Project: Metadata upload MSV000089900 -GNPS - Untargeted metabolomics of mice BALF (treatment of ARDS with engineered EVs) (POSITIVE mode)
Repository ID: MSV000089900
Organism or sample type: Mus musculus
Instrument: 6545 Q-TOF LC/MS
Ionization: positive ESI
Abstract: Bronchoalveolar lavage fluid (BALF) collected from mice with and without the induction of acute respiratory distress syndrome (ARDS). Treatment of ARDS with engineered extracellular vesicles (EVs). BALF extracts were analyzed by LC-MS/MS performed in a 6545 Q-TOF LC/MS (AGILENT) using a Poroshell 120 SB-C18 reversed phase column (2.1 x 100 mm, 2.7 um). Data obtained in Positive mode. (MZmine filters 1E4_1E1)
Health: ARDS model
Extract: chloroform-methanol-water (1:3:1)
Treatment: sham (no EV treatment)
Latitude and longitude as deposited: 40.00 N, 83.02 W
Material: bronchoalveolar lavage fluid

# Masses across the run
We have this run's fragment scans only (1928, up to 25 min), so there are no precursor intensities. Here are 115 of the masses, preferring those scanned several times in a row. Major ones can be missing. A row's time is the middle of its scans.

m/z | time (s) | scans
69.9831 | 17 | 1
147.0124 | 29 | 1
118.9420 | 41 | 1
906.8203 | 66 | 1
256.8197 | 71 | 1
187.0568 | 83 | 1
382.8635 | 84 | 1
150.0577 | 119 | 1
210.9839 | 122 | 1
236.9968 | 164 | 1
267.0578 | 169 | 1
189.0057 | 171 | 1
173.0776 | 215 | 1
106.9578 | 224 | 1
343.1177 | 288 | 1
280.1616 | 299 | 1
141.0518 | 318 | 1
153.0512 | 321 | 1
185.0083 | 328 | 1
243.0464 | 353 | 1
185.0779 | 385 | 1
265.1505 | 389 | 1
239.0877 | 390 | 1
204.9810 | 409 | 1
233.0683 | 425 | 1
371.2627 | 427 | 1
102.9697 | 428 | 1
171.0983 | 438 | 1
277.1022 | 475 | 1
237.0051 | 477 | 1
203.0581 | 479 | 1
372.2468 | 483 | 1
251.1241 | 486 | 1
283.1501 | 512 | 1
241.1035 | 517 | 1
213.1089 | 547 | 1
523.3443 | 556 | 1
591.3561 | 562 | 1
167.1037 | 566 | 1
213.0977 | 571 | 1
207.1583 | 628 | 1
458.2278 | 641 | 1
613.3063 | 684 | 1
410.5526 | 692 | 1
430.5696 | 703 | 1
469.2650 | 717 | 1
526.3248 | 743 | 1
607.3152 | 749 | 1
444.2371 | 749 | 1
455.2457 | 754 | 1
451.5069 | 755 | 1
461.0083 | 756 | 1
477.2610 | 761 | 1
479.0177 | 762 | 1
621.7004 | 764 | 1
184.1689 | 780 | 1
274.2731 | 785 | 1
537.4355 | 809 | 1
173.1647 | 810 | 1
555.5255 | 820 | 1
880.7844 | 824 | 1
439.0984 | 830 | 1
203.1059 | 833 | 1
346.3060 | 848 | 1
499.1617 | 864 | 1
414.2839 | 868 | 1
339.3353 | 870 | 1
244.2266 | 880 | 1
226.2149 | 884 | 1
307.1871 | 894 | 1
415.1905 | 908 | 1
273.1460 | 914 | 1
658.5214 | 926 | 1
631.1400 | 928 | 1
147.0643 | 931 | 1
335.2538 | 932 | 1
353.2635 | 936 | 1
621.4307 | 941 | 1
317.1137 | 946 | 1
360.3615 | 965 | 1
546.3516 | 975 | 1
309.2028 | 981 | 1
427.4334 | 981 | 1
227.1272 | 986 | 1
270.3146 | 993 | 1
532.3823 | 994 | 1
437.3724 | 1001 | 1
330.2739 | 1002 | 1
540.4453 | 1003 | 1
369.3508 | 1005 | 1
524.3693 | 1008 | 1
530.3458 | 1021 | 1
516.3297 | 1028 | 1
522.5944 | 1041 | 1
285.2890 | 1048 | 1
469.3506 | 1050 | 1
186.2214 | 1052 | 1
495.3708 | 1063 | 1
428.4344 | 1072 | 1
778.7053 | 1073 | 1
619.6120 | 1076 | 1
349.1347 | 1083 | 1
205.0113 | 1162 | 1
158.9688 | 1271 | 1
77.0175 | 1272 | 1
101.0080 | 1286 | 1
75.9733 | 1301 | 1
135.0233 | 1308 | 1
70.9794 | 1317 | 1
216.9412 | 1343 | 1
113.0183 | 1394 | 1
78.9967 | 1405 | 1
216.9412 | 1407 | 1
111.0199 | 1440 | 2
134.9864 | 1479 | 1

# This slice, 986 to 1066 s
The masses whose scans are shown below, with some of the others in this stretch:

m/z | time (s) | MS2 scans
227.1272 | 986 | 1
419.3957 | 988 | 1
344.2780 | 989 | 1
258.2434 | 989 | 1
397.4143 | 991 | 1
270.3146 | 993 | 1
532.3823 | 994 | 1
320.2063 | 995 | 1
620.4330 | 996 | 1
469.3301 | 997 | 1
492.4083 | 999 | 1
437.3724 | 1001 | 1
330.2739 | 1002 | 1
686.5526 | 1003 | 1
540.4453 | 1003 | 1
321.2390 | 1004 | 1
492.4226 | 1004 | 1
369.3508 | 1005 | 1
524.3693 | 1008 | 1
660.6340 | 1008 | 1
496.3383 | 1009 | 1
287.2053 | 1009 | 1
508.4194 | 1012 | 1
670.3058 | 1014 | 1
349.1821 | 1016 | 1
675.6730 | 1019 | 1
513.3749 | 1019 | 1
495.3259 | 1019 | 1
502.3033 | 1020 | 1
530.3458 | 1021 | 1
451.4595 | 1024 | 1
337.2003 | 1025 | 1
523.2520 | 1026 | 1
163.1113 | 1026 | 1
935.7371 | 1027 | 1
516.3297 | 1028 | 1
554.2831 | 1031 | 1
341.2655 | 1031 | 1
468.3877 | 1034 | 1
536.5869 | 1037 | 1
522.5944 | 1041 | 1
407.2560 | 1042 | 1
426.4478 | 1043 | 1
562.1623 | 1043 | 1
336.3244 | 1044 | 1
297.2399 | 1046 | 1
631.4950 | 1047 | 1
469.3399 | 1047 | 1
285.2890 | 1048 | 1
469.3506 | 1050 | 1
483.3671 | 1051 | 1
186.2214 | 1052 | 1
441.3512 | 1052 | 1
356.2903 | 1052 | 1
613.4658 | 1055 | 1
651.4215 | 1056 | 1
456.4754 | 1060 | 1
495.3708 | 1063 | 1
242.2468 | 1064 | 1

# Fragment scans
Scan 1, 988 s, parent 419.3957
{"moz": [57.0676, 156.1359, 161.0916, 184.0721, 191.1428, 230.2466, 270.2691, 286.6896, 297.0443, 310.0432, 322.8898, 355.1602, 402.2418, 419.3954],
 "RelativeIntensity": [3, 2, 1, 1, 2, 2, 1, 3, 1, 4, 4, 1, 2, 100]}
Ion formula C25H52N2NaO+; adduct and structure open. Another ion of the same compound would help confirm this.

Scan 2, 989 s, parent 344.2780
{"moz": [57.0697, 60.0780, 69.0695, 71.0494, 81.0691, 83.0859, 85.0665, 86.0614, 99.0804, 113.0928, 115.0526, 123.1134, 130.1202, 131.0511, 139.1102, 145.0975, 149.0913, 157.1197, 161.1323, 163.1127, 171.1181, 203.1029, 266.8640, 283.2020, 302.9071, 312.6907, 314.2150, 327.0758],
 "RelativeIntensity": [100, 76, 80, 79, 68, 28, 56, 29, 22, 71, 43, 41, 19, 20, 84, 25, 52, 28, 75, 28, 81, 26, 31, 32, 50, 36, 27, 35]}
Best ion formula, uncertain: C19H38NO4+.

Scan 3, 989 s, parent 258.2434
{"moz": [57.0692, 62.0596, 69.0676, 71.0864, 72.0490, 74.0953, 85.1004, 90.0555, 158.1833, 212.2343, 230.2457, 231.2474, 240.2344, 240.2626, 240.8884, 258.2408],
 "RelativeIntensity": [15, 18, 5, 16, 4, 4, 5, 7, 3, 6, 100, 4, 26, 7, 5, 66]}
Tentative formulas, best first: C15H32NO2+ 0.56. The first would be C15H31NO2 as [M+H]+. If C15H32NO2+: assigned ions: 230.2457 C14H32NO+, 90.0555 C3H8NO2+, 85.1004 C6H13+, 74.0953 C4H12N+, 62.0596 C2H8NO+, 57.0692 C4H9+.

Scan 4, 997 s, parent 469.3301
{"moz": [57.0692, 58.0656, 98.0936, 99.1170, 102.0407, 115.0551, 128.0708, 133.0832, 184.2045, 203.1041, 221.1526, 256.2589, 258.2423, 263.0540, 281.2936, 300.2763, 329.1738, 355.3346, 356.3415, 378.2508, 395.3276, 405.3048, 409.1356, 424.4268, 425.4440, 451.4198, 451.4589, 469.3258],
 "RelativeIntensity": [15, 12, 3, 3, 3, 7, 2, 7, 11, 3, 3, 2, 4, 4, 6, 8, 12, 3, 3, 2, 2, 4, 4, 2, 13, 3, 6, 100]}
Best ion formula, uncertain: C30H45O4+.

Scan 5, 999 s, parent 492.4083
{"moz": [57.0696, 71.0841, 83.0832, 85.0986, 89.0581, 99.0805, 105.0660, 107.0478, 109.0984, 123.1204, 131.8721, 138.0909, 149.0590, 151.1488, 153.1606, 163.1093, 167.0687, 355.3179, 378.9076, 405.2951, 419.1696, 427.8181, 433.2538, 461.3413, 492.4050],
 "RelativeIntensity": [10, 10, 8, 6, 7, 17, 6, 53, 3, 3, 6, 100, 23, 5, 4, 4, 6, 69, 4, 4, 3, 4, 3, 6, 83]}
Not annotated.

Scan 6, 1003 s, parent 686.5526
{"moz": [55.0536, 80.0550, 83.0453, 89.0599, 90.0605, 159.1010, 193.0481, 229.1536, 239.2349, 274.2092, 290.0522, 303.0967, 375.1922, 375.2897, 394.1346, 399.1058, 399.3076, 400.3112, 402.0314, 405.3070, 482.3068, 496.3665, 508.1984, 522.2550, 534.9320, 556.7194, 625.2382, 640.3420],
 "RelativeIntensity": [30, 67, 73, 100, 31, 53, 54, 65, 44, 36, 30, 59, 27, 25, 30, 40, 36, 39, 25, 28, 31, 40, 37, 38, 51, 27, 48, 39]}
Not annotated.

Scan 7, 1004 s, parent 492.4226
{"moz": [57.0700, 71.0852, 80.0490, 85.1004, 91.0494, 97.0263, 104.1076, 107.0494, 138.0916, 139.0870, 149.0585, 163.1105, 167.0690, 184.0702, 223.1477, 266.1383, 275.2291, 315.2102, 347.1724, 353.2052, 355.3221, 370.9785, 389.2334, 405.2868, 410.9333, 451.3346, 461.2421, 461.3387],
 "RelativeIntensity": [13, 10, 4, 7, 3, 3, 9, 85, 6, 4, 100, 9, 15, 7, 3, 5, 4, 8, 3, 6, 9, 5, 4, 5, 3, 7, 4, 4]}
Unassigned.

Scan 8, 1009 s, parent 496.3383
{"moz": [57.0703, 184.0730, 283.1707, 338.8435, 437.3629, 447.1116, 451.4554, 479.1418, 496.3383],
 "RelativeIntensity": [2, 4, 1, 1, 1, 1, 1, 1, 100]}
Best ion formula, uncertain: C24H51NO7P+.
Assigned peaks: m/z 57.0703 C4H9+; m/z 184.0730 C5H15NO4P+; m/z 496.3383 precursor

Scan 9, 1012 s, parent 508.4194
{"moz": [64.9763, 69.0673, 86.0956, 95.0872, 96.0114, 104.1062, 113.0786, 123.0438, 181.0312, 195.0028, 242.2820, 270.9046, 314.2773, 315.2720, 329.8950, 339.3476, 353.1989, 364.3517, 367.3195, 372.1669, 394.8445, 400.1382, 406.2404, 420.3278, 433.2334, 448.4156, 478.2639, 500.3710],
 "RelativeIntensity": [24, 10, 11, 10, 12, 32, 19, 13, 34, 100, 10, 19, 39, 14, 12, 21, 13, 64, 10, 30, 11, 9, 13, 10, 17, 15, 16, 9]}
No confident match or formula.

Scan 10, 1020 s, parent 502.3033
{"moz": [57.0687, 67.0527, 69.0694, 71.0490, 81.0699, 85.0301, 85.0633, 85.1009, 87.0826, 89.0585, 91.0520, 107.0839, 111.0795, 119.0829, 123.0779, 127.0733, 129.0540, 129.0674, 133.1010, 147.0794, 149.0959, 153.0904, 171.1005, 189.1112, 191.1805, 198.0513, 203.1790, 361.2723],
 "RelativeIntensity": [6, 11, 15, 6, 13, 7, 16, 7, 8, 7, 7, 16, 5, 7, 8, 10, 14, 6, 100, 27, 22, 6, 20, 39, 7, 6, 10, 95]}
No confident match or formula.

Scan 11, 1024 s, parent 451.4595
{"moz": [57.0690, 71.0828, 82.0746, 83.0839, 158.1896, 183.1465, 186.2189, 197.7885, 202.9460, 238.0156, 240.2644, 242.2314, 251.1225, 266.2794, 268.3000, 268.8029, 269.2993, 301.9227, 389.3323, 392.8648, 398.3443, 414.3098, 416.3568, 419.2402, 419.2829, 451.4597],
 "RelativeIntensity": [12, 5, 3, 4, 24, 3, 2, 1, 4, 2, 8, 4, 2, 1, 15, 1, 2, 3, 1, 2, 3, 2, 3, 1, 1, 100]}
Tentative formulas, best first: C29H59N2O+ 0.13.

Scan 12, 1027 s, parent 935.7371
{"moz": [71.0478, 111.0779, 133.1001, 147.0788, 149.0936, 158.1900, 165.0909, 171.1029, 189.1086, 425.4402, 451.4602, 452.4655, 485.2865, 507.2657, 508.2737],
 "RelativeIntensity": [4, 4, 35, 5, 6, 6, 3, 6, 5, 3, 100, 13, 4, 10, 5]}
No confident match or formula.

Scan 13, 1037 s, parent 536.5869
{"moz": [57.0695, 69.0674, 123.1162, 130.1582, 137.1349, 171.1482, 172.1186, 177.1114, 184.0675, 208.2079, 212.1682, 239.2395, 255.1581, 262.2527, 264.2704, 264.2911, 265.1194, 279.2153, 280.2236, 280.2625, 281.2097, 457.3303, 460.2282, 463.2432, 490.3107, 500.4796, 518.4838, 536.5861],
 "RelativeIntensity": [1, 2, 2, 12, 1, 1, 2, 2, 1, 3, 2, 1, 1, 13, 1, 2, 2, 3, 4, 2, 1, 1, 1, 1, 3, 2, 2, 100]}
Not annotated.

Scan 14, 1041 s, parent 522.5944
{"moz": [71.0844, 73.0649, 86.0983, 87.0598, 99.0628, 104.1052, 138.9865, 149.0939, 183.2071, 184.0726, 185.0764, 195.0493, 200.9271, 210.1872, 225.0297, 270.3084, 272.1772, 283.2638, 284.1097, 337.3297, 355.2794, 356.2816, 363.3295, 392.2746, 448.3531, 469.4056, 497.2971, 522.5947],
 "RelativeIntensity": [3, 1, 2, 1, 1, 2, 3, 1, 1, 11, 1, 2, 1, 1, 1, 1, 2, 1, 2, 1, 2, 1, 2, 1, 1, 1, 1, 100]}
Unknown.

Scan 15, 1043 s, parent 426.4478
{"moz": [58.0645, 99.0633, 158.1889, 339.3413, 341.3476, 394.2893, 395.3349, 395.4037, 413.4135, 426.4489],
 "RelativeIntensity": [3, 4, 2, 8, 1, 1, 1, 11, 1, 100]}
Neutral losses: CH5N to 395.4037.

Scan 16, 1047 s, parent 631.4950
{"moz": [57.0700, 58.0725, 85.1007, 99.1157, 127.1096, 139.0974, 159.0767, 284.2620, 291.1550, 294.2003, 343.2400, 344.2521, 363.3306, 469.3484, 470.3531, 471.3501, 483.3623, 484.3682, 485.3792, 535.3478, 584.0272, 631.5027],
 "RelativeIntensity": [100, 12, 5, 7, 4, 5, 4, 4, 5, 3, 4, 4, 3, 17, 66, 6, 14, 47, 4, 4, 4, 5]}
Not annotated.

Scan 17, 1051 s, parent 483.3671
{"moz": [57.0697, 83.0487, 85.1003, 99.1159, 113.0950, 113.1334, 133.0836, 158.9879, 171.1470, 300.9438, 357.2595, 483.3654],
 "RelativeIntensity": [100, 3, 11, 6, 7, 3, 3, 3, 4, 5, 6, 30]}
Best ion formula, uncertain: C28H51O6+. Possibly formed in the source.
Assigned peaks: m/z 57.0697 C4H9+; m/z 85.1003 C6H13+; m/z 99.1159 C7H15+; m/z 113.0950 C7H13O+; m/z 357.2595 C20H37O5+; m/z 483.3654 precursor

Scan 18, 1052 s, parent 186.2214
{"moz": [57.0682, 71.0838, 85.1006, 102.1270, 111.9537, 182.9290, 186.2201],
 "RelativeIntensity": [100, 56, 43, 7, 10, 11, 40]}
Best ion formula, uncertain: C12H28N+. Possibly formed in the source. Some main peaks are unassigned, so the spectrum may be mixed.

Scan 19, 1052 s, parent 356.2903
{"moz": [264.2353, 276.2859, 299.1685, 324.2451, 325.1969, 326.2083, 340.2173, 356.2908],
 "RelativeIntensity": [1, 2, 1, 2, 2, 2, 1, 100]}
Ion formula C22H39NNaO+; adduct and structure open. Another ion of the same compound would help confirm this.

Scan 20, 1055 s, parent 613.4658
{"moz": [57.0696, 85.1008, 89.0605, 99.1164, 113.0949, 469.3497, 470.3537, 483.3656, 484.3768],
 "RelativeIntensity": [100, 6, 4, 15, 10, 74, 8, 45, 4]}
Best ion formula, uncertain: C35H65O8+.
Assigned peaks: m/z 57.0696 C4H9+; m/z 85.1008 C6H13+; m/z 99.1164 C7H15+; m/z 113.0949 C7H13O+; m/z 469.3497 C27H49O6+; m/z 483.3656 C28H51O6+

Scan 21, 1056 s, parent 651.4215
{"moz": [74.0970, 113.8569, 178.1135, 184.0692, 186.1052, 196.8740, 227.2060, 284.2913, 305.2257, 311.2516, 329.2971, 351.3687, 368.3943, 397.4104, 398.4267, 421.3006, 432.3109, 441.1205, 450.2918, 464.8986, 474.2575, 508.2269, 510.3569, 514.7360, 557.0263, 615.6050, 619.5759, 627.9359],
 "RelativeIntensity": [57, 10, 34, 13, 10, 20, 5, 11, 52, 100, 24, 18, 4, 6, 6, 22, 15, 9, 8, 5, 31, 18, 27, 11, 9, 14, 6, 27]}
Best ion formula, uncertain: C35H64KO8+. Another ion of the same compound would help confirm this. Some main peaks are unassigned, so the spectrum may be mixed.

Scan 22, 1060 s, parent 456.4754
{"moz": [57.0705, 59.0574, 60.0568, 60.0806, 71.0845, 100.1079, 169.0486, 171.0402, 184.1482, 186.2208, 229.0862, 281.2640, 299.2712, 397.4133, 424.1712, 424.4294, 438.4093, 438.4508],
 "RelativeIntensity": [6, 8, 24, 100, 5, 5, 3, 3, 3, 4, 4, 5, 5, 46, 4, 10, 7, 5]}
Not annotated.

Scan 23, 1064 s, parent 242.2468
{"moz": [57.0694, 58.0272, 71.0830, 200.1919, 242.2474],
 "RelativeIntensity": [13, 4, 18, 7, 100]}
Ion formula C15H32NO+; adduct and structure open.

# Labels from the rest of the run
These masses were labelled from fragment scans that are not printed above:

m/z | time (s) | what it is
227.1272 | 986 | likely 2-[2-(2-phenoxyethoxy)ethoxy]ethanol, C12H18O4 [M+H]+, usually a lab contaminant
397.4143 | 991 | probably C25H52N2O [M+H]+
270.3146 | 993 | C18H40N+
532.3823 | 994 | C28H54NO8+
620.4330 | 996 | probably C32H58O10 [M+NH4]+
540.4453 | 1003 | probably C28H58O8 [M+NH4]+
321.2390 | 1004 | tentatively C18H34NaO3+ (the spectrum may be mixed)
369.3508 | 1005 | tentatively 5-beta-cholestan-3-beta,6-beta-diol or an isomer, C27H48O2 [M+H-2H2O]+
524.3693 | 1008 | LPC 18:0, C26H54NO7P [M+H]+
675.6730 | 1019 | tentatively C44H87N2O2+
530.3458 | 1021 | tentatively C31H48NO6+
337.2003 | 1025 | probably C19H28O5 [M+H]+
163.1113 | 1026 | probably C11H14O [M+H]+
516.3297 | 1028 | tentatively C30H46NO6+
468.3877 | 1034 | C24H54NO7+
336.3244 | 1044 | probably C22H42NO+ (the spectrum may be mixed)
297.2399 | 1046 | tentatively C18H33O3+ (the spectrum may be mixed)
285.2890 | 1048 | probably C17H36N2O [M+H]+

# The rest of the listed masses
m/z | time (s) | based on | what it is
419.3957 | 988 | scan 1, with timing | probably [M+Na]+ of the molecule that gives 397.4143 (C25H52N2O)
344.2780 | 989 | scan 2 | tentatively C19H38NO4+
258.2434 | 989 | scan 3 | not assigned
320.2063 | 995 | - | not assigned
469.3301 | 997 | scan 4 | tentatively C30H45O4+
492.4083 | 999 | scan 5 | not assigned
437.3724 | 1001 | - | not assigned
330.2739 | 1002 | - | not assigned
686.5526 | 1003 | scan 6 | not assigned
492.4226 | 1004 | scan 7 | not assigned
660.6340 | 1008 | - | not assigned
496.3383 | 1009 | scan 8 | tentatively C24H51NO7P+
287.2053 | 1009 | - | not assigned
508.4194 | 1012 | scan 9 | not assigned
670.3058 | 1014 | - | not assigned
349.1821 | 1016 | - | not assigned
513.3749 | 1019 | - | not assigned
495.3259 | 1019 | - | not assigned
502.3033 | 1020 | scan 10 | not assigned
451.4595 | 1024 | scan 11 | not assigned
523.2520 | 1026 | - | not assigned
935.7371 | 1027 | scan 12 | not assigned
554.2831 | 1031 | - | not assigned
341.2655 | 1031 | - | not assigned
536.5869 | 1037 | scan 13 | not assigned
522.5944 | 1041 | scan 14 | not assigned
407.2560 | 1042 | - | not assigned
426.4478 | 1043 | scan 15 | not assigned
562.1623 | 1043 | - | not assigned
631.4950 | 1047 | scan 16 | not assigned
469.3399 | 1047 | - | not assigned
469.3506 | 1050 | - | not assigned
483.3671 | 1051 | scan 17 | tentatively C28H51O6+
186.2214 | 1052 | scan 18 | tentatively C12H28N+ (the spectrum may be mixed)
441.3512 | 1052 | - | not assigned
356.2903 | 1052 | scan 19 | probably C22H39NNaO+
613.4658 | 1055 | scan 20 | tentatively C35H65O8+
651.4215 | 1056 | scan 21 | tentatively C35H64KO8+ (the spectrum may be mixed)
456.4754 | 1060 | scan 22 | not assigned
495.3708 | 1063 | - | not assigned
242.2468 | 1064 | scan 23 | probably C15H32NO+

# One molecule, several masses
- At 991 s, 2 masses probably come from one molecule, C25H52N2O: 397.4143 [M+H]+ and 419.3957 [M+Na]+.